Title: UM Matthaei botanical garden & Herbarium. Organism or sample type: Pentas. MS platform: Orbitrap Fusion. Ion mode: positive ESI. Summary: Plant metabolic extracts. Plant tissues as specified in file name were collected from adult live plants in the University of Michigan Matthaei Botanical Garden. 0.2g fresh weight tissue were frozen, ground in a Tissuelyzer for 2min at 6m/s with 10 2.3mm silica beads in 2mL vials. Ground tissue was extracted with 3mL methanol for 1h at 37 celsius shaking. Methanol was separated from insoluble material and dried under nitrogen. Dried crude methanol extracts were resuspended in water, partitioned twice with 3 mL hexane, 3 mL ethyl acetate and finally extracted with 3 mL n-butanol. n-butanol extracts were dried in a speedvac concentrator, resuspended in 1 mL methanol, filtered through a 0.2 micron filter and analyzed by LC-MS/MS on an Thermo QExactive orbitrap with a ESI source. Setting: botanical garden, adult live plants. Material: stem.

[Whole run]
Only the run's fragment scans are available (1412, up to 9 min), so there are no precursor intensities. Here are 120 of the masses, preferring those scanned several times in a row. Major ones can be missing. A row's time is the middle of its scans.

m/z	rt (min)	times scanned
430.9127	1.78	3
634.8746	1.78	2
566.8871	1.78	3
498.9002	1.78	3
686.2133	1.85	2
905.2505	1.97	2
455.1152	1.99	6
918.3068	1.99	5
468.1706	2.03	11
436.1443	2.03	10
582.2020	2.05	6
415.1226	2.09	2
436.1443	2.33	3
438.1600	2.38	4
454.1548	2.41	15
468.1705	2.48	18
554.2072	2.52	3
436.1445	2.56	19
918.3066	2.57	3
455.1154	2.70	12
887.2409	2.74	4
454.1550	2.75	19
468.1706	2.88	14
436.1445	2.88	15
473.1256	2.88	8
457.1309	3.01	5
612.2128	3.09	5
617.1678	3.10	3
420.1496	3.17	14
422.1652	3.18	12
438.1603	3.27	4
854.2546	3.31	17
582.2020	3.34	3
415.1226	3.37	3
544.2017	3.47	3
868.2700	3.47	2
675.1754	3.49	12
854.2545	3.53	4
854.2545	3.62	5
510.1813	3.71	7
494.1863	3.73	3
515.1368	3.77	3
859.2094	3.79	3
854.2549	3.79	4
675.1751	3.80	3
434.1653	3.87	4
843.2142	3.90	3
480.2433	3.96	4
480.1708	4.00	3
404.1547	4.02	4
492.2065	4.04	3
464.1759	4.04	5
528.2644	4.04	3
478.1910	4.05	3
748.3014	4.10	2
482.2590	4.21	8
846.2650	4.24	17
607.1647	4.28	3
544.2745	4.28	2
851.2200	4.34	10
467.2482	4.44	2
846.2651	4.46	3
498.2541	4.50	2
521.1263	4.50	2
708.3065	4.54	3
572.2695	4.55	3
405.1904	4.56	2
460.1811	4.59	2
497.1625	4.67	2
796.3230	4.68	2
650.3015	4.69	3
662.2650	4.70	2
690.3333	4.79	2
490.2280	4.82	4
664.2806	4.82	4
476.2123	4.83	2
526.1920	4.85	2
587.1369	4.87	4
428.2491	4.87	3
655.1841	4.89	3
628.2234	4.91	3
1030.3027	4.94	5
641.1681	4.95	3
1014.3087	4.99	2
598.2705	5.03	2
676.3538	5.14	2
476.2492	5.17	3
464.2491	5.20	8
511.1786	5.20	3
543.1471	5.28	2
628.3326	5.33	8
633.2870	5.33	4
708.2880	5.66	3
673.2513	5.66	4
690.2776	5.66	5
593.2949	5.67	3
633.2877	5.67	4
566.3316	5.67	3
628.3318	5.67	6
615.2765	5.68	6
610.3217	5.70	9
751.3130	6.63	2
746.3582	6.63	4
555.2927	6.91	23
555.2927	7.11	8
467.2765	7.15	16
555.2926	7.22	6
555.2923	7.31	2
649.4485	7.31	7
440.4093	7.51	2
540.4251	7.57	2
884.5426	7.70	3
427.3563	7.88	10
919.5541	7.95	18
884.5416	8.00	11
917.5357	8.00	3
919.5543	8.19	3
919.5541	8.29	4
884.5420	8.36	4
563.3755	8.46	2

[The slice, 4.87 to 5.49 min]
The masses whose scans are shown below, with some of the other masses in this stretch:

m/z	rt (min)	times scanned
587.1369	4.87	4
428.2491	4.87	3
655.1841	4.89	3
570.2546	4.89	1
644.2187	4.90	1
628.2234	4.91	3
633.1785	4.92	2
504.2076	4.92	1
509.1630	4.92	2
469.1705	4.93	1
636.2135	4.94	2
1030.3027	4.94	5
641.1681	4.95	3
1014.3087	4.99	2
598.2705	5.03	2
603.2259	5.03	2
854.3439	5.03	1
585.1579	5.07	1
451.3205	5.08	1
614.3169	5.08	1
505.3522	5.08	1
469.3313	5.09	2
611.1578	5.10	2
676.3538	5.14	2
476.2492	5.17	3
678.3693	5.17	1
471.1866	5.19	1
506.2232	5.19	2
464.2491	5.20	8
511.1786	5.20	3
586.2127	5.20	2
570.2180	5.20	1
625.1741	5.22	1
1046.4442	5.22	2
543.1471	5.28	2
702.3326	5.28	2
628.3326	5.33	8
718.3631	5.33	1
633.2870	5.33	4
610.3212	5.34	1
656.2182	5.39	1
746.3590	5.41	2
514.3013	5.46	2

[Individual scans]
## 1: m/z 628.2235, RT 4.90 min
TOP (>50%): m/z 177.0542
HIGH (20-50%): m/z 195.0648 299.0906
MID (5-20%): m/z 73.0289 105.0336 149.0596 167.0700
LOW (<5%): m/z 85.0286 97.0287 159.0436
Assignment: Ion C28H38NO15+, likely [M+NH4]+ of C28H34O15; structure open.
Fragment ions: 73.0289 C3H5O2+; 85.0286 C4H5O2+; 97.0287 C5H5O2+; 105.0336 C7H5O+; 149.0596 C9H9O2+; 159.0436 C10H7O2+; 167.0700 C9H11O3+; 177.0542 C10H9O3+; 195.0648 C10H11O4+; 299.0906 C17H15O5+

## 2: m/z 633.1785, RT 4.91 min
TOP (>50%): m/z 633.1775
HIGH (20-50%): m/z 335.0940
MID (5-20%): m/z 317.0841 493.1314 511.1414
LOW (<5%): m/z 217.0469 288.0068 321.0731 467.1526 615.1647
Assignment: Elutes with scan 1, and together they fit one molecule, C28H34O15, as [M+NH4]+ there and [M+Na]+ here. So this ion is probably C28H34NaO15+.
Ranked candidates for C28H34O15 [M+Na]+: O=C(O)C1=COC(OC2OC(COC3OCC(O)C(O)C3O)C(O)C(O)C2O)C2=C(COC(=O)c3ccccc3)CCC12, p=0.25; something else, p=0.75
Fragment ions: 217.0469 C10H10NaO4+; 317.0841 C11H18NaO9+; 321.0731 C17H14NaO5+; 335.0940 C11H20NaO10+; 511.1414 C21H28NaO13+; 615.1647 C28H32NaO14+; 633.1775 C28H34NaO15+ (precursor)

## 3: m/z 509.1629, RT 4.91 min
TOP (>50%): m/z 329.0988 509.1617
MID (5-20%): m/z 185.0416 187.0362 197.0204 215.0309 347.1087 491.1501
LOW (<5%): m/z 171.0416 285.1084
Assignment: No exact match. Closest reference: Asperulosidic acid, CC(=O)OCC1=CC(O)C2C(C(=O)O)=COC(OC3OC(CO)C(O)C(O)C3O)C12 ([M+Na]+ 455.1160), shifted by +54.0470 (+C4H6). Ion C22H30NaO12+, neutral C22H30O12. The link is tentative.
Fragment ions: 171.0416 C9H8NaO2+; 185.0416 C6H10NaO5+; 187.0362 C9H8NaO3+; 197.0204 C10H6NaO3+; 215.0309 C10H8NaO4+; 285.1084 C15H18NaO4+; 329.0988 C16H18NaO6+; 347.1087 C16H20NaO7+; 491.1501 C22H28NaO11+; 509.1617 C22H30NaO12+ (precursor)

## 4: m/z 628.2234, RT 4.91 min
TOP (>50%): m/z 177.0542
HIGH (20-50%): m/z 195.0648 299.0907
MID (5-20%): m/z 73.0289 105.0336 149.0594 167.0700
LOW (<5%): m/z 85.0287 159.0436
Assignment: Ion C28H38NO15+, likely [M+NH4]+ of C28H34O15; structure open.
Fragment ions: 73.0289 C3H5O2+; 85.0287 C4H5O2+; 105.0336 C7H5O+; 149.0594 C9H9O2+; 159.0436 C10H7O2+; 167.0700 C9H11O3+; 177.0542 C10H9O3+; 195.0648 C10H11O4+; 299.0907 C17H15O5+

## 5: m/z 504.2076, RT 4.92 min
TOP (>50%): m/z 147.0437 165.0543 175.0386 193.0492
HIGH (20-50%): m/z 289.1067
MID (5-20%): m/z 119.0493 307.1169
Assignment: Comes out with scan 3, and the two masses fit one molecule, C22H30O12, as [M+Na]+ there and [M+NH4]+ here. The ion is then C22H34NO12+.
Fragment ions: 119.0493 C8H7O+; 147.0437 C9H7O2+; 165.0543 C9H9O3+; 175.0386 C10H7O3+; 193.0492 C10H9O4+; 307.1169 C16H19O6+

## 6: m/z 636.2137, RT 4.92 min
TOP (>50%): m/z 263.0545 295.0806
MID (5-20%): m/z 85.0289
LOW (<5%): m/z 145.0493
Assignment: Ion C26H38NO17+, likely [M+NH4]+ of C26H34O17; structure open. This ion alone may not settle the call.
Fragment ions: 85.0289 C4H5O2+; 145.0493 C6H9O4+; 263.0545 C13H11O6+; 295.0806 C14H15O7+

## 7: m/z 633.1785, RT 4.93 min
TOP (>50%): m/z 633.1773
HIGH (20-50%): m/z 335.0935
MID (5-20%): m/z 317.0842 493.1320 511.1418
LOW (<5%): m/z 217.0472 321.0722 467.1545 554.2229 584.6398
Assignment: Appears at about the same time as scan 1, and together they fit one molecule, C28H34O15, as [M+NH4]+ there and [M+Na]+ here. That would make the ion C28H34NaO15+.
Ranked candidates for C28H34O15 [M+Na]+: O=C(O)C1=COC(OC2OC(COC3OCC(O)C(O)C3O)C(O)C(O)C2O)C2=C(COC(=O)c3ccccc3)CCC12, p=0.25; something else, p=0.75
Fragment ions: 217.0472 C10H10NaO4+; 317.0842 C11H18NaO9+; 321.0722 C17H14NaO5+; 335.0935 C11H20NaO10+; 467.1545 C22H27O11+; 633.1773 C28H34NaO15+ (precursor)

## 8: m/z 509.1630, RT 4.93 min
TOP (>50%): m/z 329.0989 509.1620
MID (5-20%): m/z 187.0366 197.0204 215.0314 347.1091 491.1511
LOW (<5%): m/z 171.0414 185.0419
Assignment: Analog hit: Asperulosidic acid | CC(=O)OCC1=CC(O)C2C(C(=O)O)=COC(OC3OC(CO)C(O)C(O)C3O)C12 | [M+Na]+ | delta +54.0470 | +C4H6. Likely C22H30O12, observed as [M+Na]+. The formula is firmer than the structure.
Fragment ions: 171.0414 C9H8NaO2+; 185.0419 C6H10NaO5+; 187.0366 C9H8NaO3+; 197.0204 C10H6NaO3+; 215.0314 C10H8NaO4+; 329.0989 C16H18NaO6+; 347.1091 C16H20NaO7+; 491.1511 C22H28NaO11+; 509.1620 C22H30NaO12+ (precursor)

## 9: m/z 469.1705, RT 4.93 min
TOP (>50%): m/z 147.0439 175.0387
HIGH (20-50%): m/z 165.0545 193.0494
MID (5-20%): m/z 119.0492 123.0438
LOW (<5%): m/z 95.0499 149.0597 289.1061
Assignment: Ion formula C22H29O11+; adduct and structure open.
Fragment ions: 95.0499 C6H7O+; 119.0492 C8H7O+; 123.0438 C7H7O2+; 147.0439 C9H7O2+; 149.0597 C9H9O2+; 165.0545 C9H9O3+; 175.0387 C10H7O3+; 193.0494 C10H9O4+; 289.1061 C16H17O5+

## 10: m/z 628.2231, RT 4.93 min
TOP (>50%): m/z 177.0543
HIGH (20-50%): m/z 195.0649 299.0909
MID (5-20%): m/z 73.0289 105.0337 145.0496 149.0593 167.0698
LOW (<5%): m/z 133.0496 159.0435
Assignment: Ion C28H38NO15+, likely [M+NH4]+ of C28H34O15; structure open.
Fragment ions: 73.0289 C3H5O2+; 105.0337 C7H5O+; 133.0496 C5H9O4+; 145.0496 C6H9O4+; 149.0593 C9H9O2+; 159.0435 C10H7O2+; 167.0698 C9H11O3+; 177.0543 C10H9O3+; 195.0649 C10H11O4+; 299.0909 C17H15O5+

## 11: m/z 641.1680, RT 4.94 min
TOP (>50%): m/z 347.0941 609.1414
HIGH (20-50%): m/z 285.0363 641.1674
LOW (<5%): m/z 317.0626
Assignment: Appears at about the same time as scan 6, and the two masses fit one molecule, C26H34O17, as [M+NH4]+ there and [M+Na]+ here. That would make the ion C26H34NaO17+.
Fragment ions: 285.0363 C13H10NaO6+; 317.0626 C14H14NaO7+; 347.0941 C12H20NaO10+; 609.1414 C25H30NaO16+; 641.1674 C26H34NaO17+ (precursor)

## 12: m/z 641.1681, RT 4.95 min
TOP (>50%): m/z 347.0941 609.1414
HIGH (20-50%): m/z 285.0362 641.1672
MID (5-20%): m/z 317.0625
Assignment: Elutes with scan 6, and together they fit one molecule, C26H34O17, as [M+NH4]+ there and [M+Na]+ here. That would make the ion C26H34NaO17+.
Fragment ions: 285.0362 C13H10NaO6+; 317.0625 C14H14NaO7+; 347.0941 C12H20NaO10+; 609.1414 C25H30NaO16+; 641.1672 C26H34NaO17+ (precursor)

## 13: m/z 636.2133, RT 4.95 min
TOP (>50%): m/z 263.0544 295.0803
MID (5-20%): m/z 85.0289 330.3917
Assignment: Ion C26H38NO17+, likely [M+NH4]+ of C26H34O17; structure open. This ion alone may not settle the call.
Fragment ions: 85.0289 C4H5O2+; 263.0544 C13H11O6+; 295.0803 C14H15O7+

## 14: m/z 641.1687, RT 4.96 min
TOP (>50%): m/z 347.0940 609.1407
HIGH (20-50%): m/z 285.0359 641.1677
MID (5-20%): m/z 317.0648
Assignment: Comes out with scan 6, and the two masses fit one molecule, C26H34O17, as [M+NH4]+ there and [M+Na]+ here. So this ion is probably C26H34NaO17+.
Fragment ions: 285.0359 C13H10NaO6+; 317.0648 C16H13O7+; 347.0940 C12H20NaO10+; 609.1407 C25H30NaO16+; 641.1677 C26H34NaO17+ (precursor)

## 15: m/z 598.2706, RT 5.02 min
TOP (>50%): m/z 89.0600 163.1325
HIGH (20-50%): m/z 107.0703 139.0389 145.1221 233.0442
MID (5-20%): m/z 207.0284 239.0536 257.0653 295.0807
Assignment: Low-mass fragments fit 163.1325 C8H19O3+, 145.1221 C8H17O2+, 139.0389 C7H7O3+, 107.0703 C4H11O3+, 89.0600 C4H9O2+.

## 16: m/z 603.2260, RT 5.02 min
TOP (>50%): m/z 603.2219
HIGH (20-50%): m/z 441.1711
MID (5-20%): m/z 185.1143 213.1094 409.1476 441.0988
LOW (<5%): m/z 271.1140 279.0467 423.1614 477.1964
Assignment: Tentative formulas, best first: C25H40NaO15+, score 0.13. Precursor loses C6H12O6 to 423.1614.

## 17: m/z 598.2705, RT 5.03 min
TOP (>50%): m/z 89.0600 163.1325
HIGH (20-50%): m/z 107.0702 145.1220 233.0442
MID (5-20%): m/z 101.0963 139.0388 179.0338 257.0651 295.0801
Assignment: Low-mass fragments fit 163.1325 C8H19O3+, 145.1220 C8H17O2+, 139.0388 C7H7O3+, 107.0702 C4H11O3+, 101.0963 C6H13O+, 89.0600 C4H9O2+.

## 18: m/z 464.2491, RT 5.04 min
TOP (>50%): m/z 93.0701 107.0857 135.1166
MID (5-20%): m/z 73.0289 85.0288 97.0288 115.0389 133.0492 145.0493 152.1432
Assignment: Formula C21H34O10, ion [M+NH4]+. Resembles [(1S,5R)-6,6-Dimethylbicyclo[3.1.1]hept-2-en-2-yl]methyl 6-O-alpha-L-arabinopyranosyl-beta-D-glucopyranoside (OC1COC(OCC2OC(OCC3=CCC4CC3C4(C)C)C(O)C(O)C2O)C(O)C1O) but not peak for peak; possibly an isomer. Could also be CC1(C)C2CC=C(COC3OC(COC4OCC(O)(CO)C4O)C(O)C(O)C3O)C1C2.
Fragment ions: 73.0289 C3H5O2+; 85.0288 C4H5O2+; 93.0701 C7H9+; 97.0288 C5H5O2+; 107.0857 C8H11+; 115.0389 C5H7O3+; 133.0492 C5H9O4+; 135.1166 C10H15+; 145.0493 C6H9O4+

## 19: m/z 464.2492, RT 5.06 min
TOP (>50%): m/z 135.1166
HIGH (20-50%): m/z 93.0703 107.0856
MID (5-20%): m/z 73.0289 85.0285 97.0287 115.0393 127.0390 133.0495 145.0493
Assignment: [M+NH4]+ of C21H34O10; a weak lead is CC1(C)C2CC=C(COC3OC(COC4OCC(O)C(O)C4O)C(O)C(O)C3O)C1C2 or something close to it. Likely class: Prenol lipids.
Fragment ions: 73.0289 C3H5O2+; 85.0285 C4H5O2+; 93.0703 C7H9+; 97.0287 C5H5O2+; 107.0856 C8H11+; 115.0393 C5H7O3+; 127.0390 C6H7O3+; 133.0495 C5H9O4+; 135.1166 C10H15+; 145.0493 C6H9O4+

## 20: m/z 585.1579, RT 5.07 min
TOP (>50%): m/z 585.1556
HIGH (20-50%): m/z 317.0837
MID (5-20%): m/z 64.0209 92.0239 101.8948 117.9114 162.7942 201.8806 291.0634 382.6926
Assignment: Best ion formula, uncertain: C27H30NaO13+.
Fragment ions: 291.0634 C16H12NaO4+; 317.0837 C11H18NaO9+; 585.1556 C27H30NaO13+ (precursor)

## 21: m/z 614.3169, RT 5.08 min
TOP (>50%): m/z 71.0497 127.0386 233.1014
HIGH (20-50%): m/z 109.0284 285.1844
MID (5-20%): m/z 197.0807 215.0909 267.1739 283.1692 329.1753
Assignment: Best ion formula, uncertain: C30H48NO12+. This scan alone may not settle the call.
Ranked candidates for C30H44O12 [M+NH4]+: CCCC(=O)OC1CC(C)=CC2OC(O)C3(C)OC23C(OC(C)=O)C2C(C)C(O)CC(OC(C)=O)C2(C)C1OC(C)=O, p=0.19; CCCC(=O)OC1CC(C)=CC2OC(=O)C(C)C2(O)C(OC(C)=O)C2C(C)C(O)CC(OC(C)=O)C2(C)C1OC(C)=O, p=0.18; something else, p=0.63
Fragment ions: 71.0497 C4H7O+; 109.0284 C6H5O2+; 127.0386 C6H7O3+; 197.0807 C10H13O4+; 215.0909 C10H15O5+; 233.1014 C10H17O6+; 267.1739 C19H23O+; 283.1692 C19H23O2+; 285.1844 C19H25O2+; 329.1753 C20H25O4+

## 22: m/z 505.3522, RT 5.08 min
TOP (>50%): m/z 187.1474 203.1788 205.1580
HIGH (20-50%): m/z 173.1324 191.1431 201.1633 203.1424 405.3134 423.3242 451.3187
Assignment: [M+H]+ of C30H48O6; a weak lead is Arjungenin, CC1(C)CCC2(C(=O)O)CCC3(C)C(=CCC4C5(C)CC(O)C(O)C(C)(CO)C5CCC43C)C2C1O or something close to it.
Fragment ions: 173.1324 C13H17+; 187.1474 C14H19+; 191.1431 C13H19O+; 201.1633 C15H21+; 203.1424 C14H19O+; 203.1788 C15H23+; 205.1580 C14H21O+; 405.3134 C29H41O+; 423.3242 C29H43O2+; 451.3187 C30H43O3+

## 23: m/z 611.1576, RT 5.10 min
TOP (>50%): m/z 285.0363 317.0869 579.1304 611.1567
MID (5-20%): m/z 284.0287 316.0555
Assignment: Tentative formulas, best first: C25H32NaO16+, score 0.75. The first would be C25H32O16 as [M+Na]+. Assuming C25H32NaO16+: fragments: 579.1304 C24H28NaO15+, 317.0869 C13H17O9+, 285.0363 C13H10NaO6+. Precursor loses CH4O to 579.1304.

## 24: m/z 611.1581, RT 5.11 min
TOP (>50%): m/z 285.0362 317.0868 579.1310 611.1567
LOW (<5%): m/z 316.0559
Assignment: Best ion formula, uncertain: C27H31O16+. This scan alone may not settle the call.
Fragment ions: 317.0868 C13H17O9+; 579.1310 C26H27O15+; 611.1567 C27H31O16+ (precursor)

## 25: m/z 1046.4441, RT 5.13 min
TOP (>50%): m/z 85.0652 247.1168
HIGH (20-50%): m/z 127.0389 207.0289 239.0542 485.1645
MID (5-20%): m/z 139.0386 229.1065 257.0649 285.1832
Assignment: Best ion formula, uncertain: C48H72NO24+. This ion alone may not settle the call.
Fragment ions: 85.0652 C5H9O+; 127.0389 C6H7O3+; 139.0386 C7H7O3+; 207.0289 C10H7O5+; 229.1065 C11H17O5+; 239.0542 C11H11O6+; 247.1168 C11H19O6+; 257.0649 C11H13O7+; 285.1832 C19H25O2+; 485.1645 C22H29O12+

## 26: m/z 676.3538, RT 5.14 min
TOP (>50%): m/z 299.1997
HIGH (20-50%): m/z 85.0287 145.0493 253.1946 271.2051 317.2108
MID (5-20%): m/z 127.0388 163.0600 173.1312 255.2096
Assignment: Ion C32H54NO14+, likely [M+NH4]+ of C32H50O14; structure open.
Fragment ions: 85.0287 C4H5O2+; 127.0388 C6H7O3+; 145.0493 C6H9O4+; 163.0600 C6H11O5+; 173.1312 C13H17+; 253.1946 C19H25+; 255.2096 C19H27+; 271.2051 C19H27O+; 299.1997 C20H27O2+; 317.2108 C20H29O3+

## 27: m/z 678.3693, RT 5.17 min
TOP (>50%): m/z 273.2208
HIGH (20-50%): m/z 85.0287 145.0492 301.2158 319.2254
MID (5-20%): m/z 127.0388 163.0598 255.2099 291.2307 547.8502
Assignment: Ion C32H56NO14+, likely [M+NH4]+ of C32H52O14; structure open.
Ranked candidates for C32H52O14 [M+NH4]+: CC1(C(=O)OC2OC(COC3OC(CO)C(O)C(O)C3O)C(O)C(O)C2O)CCCC2(C)C3CCC4CC3(CCC12)CC4(O)CO, p=0.23; CC1(C(=O)OC2OC(CO)C(O)C(O)C2OC2OC(CO)C(O)C(O)C2O)CCCC2(C)C3CCC4CC3(CCC12)CC4(O)CO (in silico), p=0.07; CC1(C(=O)OC2OC(CO)C(O)C(O)C2O)CCCC2(C)C3CCC4CC3(CCC12)CC4(CO)OC1OC(CO)C(O)C(O)C1O, p=0.04; something else, p=0.66
Fragment ions: 85.0287 C4H5O2+; 127.0388 C6H7O3+; 145.0492 C6H9O4+; 163.0598 C6H11O5+; 255.2099 C19H27+; 273.2208 C19H29O+; 291.2307 C19H31O2+; 301.2158 C20H29O2+; 319.2254 C20H31O3+

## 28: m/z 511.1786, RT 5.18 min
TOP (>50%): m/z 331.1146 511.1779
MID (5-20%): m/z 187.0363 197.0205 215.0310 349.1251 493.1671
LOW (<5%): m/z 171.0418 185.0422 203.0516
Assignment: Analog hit: Asperulosidic acid | CC(=O)OCC1=CC(O)C2C(C(=O)O)=COC(OC3OC(CO)C(O)C(O)C3O)C12 | [M+Na]+ | delta +56.0626 | +C4H8. Likely C22H32O12, observed as [M+Na]+. The formula is firmer than the structure.
Fragment ions: 171.0418 C9H8NaO2+; 185.0422 C6H10NaO5+; 187.0363 C9H8NaO3+; 197.0205 C10H6NaO3+; 203.0516 C6H12NaO6+; 215.0310 C10H8NaO4+; 331.1146 C16H20NaO6+; 349.1251 C16H22NaO7+; 493.1671 C22H30NaO11+; 511.1779 C22H32NaO12+ (precursor)

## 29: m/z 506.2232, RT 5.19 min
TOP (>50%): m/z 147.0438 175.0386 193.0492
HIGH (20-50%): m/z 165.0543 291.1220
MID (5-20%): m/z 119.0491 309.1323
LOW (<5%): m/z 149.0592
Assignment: Comes out with scan 28, and together they fit one molecule, C22H32O12, as [M+Na]+ there and [M+NH4]+ here. That would make the ion C22H36NO12+.
Fragment ions: 119.0491 C8H7O+; 147.0438 C9H7O2+; 149.0592 C9H9O2+; 165.0543 C9H9O3+; 175.0386 C10H7O3+; 193.0492 C10H9O4+; 309.1323 C16H21O6+

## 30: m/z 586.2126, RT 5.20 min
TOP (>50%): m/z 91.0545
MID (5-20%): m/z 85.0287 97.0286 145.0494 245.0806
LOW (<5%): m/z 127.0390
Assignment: Ion C26H36NO14+, likely [M+NH4]+ of C26H32O14; structure open.
Fragment ions: 85.0287 C4H5O2+; 91.0545 C7H7+; 97.0286 C5H5O2+; 127.0390 C6H7O3+; 145.0494 C6H9O4+; 245.0806 C14H13O4+

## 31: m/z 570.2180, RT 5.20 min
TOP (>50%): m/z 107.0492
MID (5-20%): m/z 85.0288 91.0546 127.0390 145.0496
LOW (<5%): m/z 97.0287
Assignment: [M+NH4]+ of C26H32O13; a weak lead is O=C(OCc1ccccc1)c1ccccc1OC1OC(COC2OC(CO)C(O)C(O)C2O)C(O)C(O)C1O or something close to it.
Ranked candidates for C26H32O13 [M+NH4]+: O=C(OCc1ccccc1)c1ccccc1OC1OC(COC2OC(CO)C(O)C(O)C2O)C(O)C(O)C1O, p=0.17; something else, p=0.83
Fragment ions: 85.0288 C4H5O2+; 91.0546 C7H7+; 97.0287 C5H5O2+; 107.0492 C7H7O+; 127.0390 C6H7O3+; 145.0496 C6H9O4+

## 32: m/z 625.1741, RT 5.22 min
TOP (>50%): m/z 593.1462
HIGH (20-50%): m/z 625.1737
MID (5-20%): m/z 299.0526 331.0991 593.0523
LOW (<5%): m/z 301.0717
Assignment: Best ion formula, uncertain: C28H33O16+. This scan alone may not settle the call.

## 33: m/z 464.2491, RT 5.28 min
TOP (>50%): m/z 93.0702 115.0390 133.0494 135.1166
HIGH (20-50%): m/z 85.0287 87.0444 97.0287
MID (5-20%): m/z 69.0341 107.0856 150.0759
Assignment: Ion C21H38NO10+, likely [M+NH4]+ of C21H34O10; structure open. Likely class: Prenol lipids.
Ranked candidates for C21H34O10 [M+NH4]+: CC1(C)C2CC=C(COC3OC(COC4OCC(O)(CO)C4O)C(O)C(O)C3O)C1C2, p=0.07; CC1(C)C2CC=C(COC3OC(COC4OC(CO)C(O)C4O)C(O)C(O)C3O)C1C2, p=0.06; CC1(C)C2C=C(COC3OC(COC4OCC(O)(CO)C4O)C(O)C(O)C3O)CC1C2, p=0.06; CC1(C)C2CC=C(COC3OC(COC4OCC(O)C(O)C4O)C(O)C(O)C3O)C1C2, p=0.05; something else, p=0.76
Fragment ions: 69.0341 C4H5O+; 85.0287 C4H5O2+; 87.0444 C4H7O2+; 93.0702 C7H9+; 97.0287 C5H5O2+; 107.0856 C8H11+; 115.0390 C5H7O3+; 133.0494 C5H9O4+; 135.1166 C10H15+; 150.0759 C5H12NO4+

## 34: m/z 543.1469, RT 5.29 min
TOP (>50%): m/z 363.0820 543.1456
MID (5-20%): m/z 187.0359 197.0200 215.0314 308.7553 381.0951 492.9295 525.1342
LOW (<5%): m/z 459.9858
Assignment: Ion C25H28NaO12+, likely [M+Na]+ of C25H28O12; structure open.
Fragment ions: 187.0359 C9H8NaO3+; 197.0200 C10H6NaO3+; 215.0314 C10H8NaO4+; 363.0820 C19H16NaO6+; 525.1342 C25H26NaO11+; 543.1456 C25H28NaO12+ (precursor)

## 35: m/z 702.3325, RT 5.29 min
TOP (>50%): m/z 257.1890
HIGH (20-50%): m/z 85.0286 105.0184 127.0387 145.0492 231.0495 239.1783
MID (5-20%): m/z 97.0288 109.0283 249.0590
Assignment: Ion C33H52NO15+, likely [M+NH4]+ of C33H48O15; structure open.
Fragment ions: 85.0286 C4H5O2+; 97.0288 C5H5O2+; 105.0184 C3H5O4+; 109.0283 C6H5O2+; 127.0387 C6H7O3+; 145.0492 C6H9O4+; 231.0495 C9H11O7+; 239.1783 C18H23+; 257.1890 C18H25O+

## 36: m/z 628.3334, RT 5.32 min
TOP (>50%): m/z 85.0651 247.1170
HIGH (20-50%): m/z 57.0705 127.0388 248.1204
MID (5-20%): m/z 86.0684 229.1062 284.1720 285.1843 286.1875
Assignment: Ion C31H50NO12+, likely [M+NH4]+ of C31H46O12; structure open.
Ranked candidates for C31H46O12 [M+NH4]+: 3',4'-Didesulfo-4-carboxyatractyloside, C=C1C2CCC3C4(C)CC(OC5OC(CO)C(O)C(O)C5OC(=O)CC(C)C)CC(C(=O)O)(C(=O)O)C4CCC3(C2)C1O, p=0.51; something else, p=0.49
Fragment ions: 57.0705 C4H9+; 85.0651 C5H9O+; 127.0388 C6H7O3+; 229.1062 C11H17O5+; 247.1170 C11H19O6+; 285.1843 C19H25O2+

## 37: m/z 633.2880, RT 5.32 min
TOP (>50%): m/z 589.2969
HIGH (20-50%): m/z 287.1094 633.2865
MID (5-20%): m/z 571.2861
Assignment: Comes out with scan 36, and together they fit one molecule, C31H46O12, as [M+NH4]+ there and [M+Na]+ here. [M+Na]+ of C31H46O12; a weak lead is 3',4'-Didesulfo-4-carboxyatractyloside, C=C1C2CCC3C4(C)CC(OC5OC(CO)C(O)C(O)C5OC(=O)CC(C)C)CC(C(=O)O)(C(=O)O)C4CCC3(C2)C1O or something close to it.
Ranked candidates for C31H46O12 [M+Na]+: 3',4'-Didesulfo-4-carboxyatractyloside, C=C1C2CCC3C4(C)CC(OC5OC(CO)C(O)C(O)C5OC(=O)CC(C)C)CC(C(=O)O)(C(=O)O)C4CCC3(C2)C1O, p=0.39; something else, p=0.61
Fragment ions: 287.1094 C11H20NaO7+; 571.2861 C30H44NaO9+; 589.2969 C30H46NaO10+; 633.2865 C31H46NaO12+ (precursor)

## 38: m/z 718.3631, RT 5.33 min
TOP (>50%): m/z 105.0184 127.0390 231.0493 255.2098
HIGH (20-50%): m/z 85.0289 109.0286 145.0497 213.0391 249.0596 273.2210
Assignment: Best ion formula, uncertain: C34H56NO15+.
Fragment ions: 85.0289 C4H5O2+; 105.0184 C3H5O4+; 109.0286 C6H5O2+; 127.0390 C6H7O3+; 145.0497 C6H9O4+; 213.0391 C9H9O6+; 231.0493 C9H11O7+; 249.0596 C9H13O8+; 255.2098 C19H27+; 273.2210 C19H29O+

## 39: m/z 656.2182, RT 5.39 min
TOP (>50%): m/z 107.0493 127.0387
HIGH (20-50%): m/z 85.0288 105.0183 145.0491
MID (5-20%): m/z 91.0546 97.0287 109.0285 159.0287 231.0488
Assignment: Best ion formula, uncertain: C29H38NO16+.
Fragment ions: 85.0288 C4H5O2+; 91.0546 C7H7+; 97.0287 C5H5O2+; 105.0183 C3H5O4+; 107.0493 C7H7O+; 109.0285 C6H5O2+; 127.0387 C6H7O3+; 145.0491 C6H9O4+; 159.0287 C6H7O5+; 231.0488 C9H11O7+

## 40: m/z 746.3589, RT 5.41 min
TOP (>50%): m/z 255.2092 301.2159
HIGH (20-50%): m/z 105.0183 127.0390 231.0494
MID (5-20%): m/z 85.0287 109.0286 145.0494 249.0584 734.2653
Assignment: Ion C35H56NO16+, likely [M+NH4]+ of C35H52O16; structure open. This scan alone may not settle the call.
Fragment ions: 85.0287 C4H5O2+; 105.0183 C3H5O4+; 109.0286 C6H5O2+; 127.0390 C6H7O3+; 145.0494 C6H9O4+; 231.0494 C9H11O7+; 301.2159 C20H29O2+

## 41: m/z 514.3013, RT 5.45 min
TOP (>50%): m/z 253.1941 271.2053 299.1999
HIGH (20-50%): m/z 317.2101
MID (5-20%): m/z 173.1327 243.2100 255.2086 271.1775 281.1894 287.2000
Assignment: Ion C26H44NO9+, likely [M+NH4]+ of C26H40O9; structure open. Likely class: Prenol lipids.
Fragment ions: 173.1327 C13H17+; 243.2100 C18H27+; 253.1941 C19H25+; 271.2053 C19H27O+; 281.1894 C20H25O+; 287.2000 C19H27O2+; 317.2101 C20H29O3+

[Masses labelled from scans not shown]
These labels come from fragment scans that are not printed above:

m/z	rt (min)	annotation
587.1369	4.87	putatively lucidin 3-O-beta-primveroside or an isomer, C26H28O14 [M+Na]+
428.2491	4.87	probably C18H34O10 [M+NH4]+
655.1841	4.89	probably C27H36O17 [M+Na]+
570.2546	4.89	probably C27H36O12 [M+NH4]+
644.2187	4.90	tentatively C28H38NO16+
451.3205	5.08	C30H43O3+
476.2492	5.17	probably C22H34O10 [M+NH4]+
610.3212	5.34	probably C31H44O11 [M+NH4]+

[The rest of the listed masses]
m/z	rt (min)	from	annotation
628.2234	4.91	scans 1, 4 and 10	probably C28H34O15 [M+NH4]+
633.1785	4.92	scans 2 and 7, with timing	probably [M+Na]+ of the molecule that gives 628.2234 (C28H34O15)
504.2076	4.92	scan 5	probably C22H30O12 [M+NH4]+
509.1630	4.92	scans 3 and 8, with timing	probably [M+Na]+ of the molecule that gives 504.2076 (C22H30O12)
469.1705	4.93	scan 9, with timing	probably [M+H-H2O]+ of the molecule that gives 504.2076 (C22H30O12)
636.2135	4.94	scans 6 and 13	probably C26H34O17 [M+NH4]+
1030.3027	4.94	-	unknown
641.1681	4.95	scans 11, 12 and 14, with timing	probably [M+Na]+ of the molecule that gives 636.2135 (C26H34O17)
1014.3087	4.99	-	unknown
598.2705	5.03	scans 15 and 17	unknown
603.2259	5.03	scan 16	unknown
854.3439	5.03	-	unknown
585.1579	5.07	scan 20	tentatively C27H30NaO13+
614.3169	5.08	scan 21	tentatively C30H48NO12+
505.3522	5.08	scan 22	tentatively Arjungenin or an isomer, C30H48O6 [M+H]+
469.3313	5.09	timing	probably [M+H-2H2O]+ of the molecule that gives 505.3522 (tentatively Arjungenin or an isomer)
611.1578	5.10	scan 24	tentatively C27H31O16+
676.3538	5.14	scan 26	probably C32H50O14 [M+NH4]+
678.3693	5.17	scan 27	probably C32H52O14 [M+NH4]+
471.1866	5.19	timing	probably [M+H-H2O]+ of the molecule that gives 506.2232 (C22H32O12)
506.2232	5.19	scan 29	probably C22H32O12 [M+NH4]+
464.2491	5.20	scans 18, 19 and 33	tentatively [(1S,5R)-6,6-Dimethylbicyclo[3.1.1]hept-2-en-2-yl]methyl 6-O-alpha-L-arabinopyranosyl-beta-D-glucopyranoside or an isomer, C21H34O10 [M+NH4]+
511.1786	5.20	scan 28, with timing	probably [M+Na]+ of the molecule that gives 506.2232 (C22H32O12)
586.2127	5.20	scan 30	probably C26H32O14 [M+NH4]+
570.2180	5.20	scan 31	tentatively O=C(OCc1ccccc1)c1ccccc1OC1OC(COC2OC(CO)C(O)C(O)C2O)C(O)C(O)C1O or an isomer, C26H32O13 [M+NH4]+
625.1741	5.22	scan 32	tentatively C28H33O16+
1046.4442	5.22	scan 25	tentatively C48H72NO24+
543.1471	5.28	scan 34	probably C25H28O12 [M+Na]+
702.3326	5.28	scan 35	probably C33H48O15 [M+NH4]+
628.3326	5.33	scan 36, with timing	probably [M+NH4]+ of the molecule that gives 633.2870 (tentatively 3',4'-Didesulfo-4-carboxyatractyloside or an isomer)
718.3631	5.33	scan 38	tentatively C34H56NO15+
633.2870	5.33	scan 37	tentatively 3',4'-Didesulfo-4-carboxyatractyloside or an isomer, C31H46O12 [M+Na]+
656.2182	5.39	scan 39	tentatively C29H38NO16+
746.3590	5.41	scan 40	probably C35H52O16 [M+NH4]+
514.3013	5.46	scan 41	probably C26H40O9 [M+NH4]+

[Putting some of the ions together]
- At 4.91 min, 2 masses probably come from one molecule, C28H34O15: 628.2234 [M+NH4]+ and 633.1785 [M+Na]+.
- At 4.92 min, 3 masses probably come from one molecule, C22H30O12: 504.2076 [M+NH4]+, 509.1630 [M+Na]+ and 469.1705 [M+H-H2O]+.
- At 4.94 min, 2 masses probably come from one molecule, C26H34O17: 636.2135 [M+NH4]+ and 641.1681 [M+Na]+.
- At 5.08 min, 2 masses probably come from one molecule, tentatively Arjungenin or an isomer (C30H48O6): 505.3522 [M+H]+ and 469.3313 [M+H-2H2O]+.
- At 5.19 min, 3 masses probably come from one molecule, C22H32O12: 506.2232 [M+NH4]+, 511.1786 [M+Na]+ and 471.1866 [M+H-H2O]+.
- At 5.33 min, 2 masses probably come from one molecule, tentatively 3',4'-Didesulfo-4-carboxyatractyloside or an isomer (C31H46O12): 633.2870 [M+Na]+ and 628.3326 [M+NH4]+.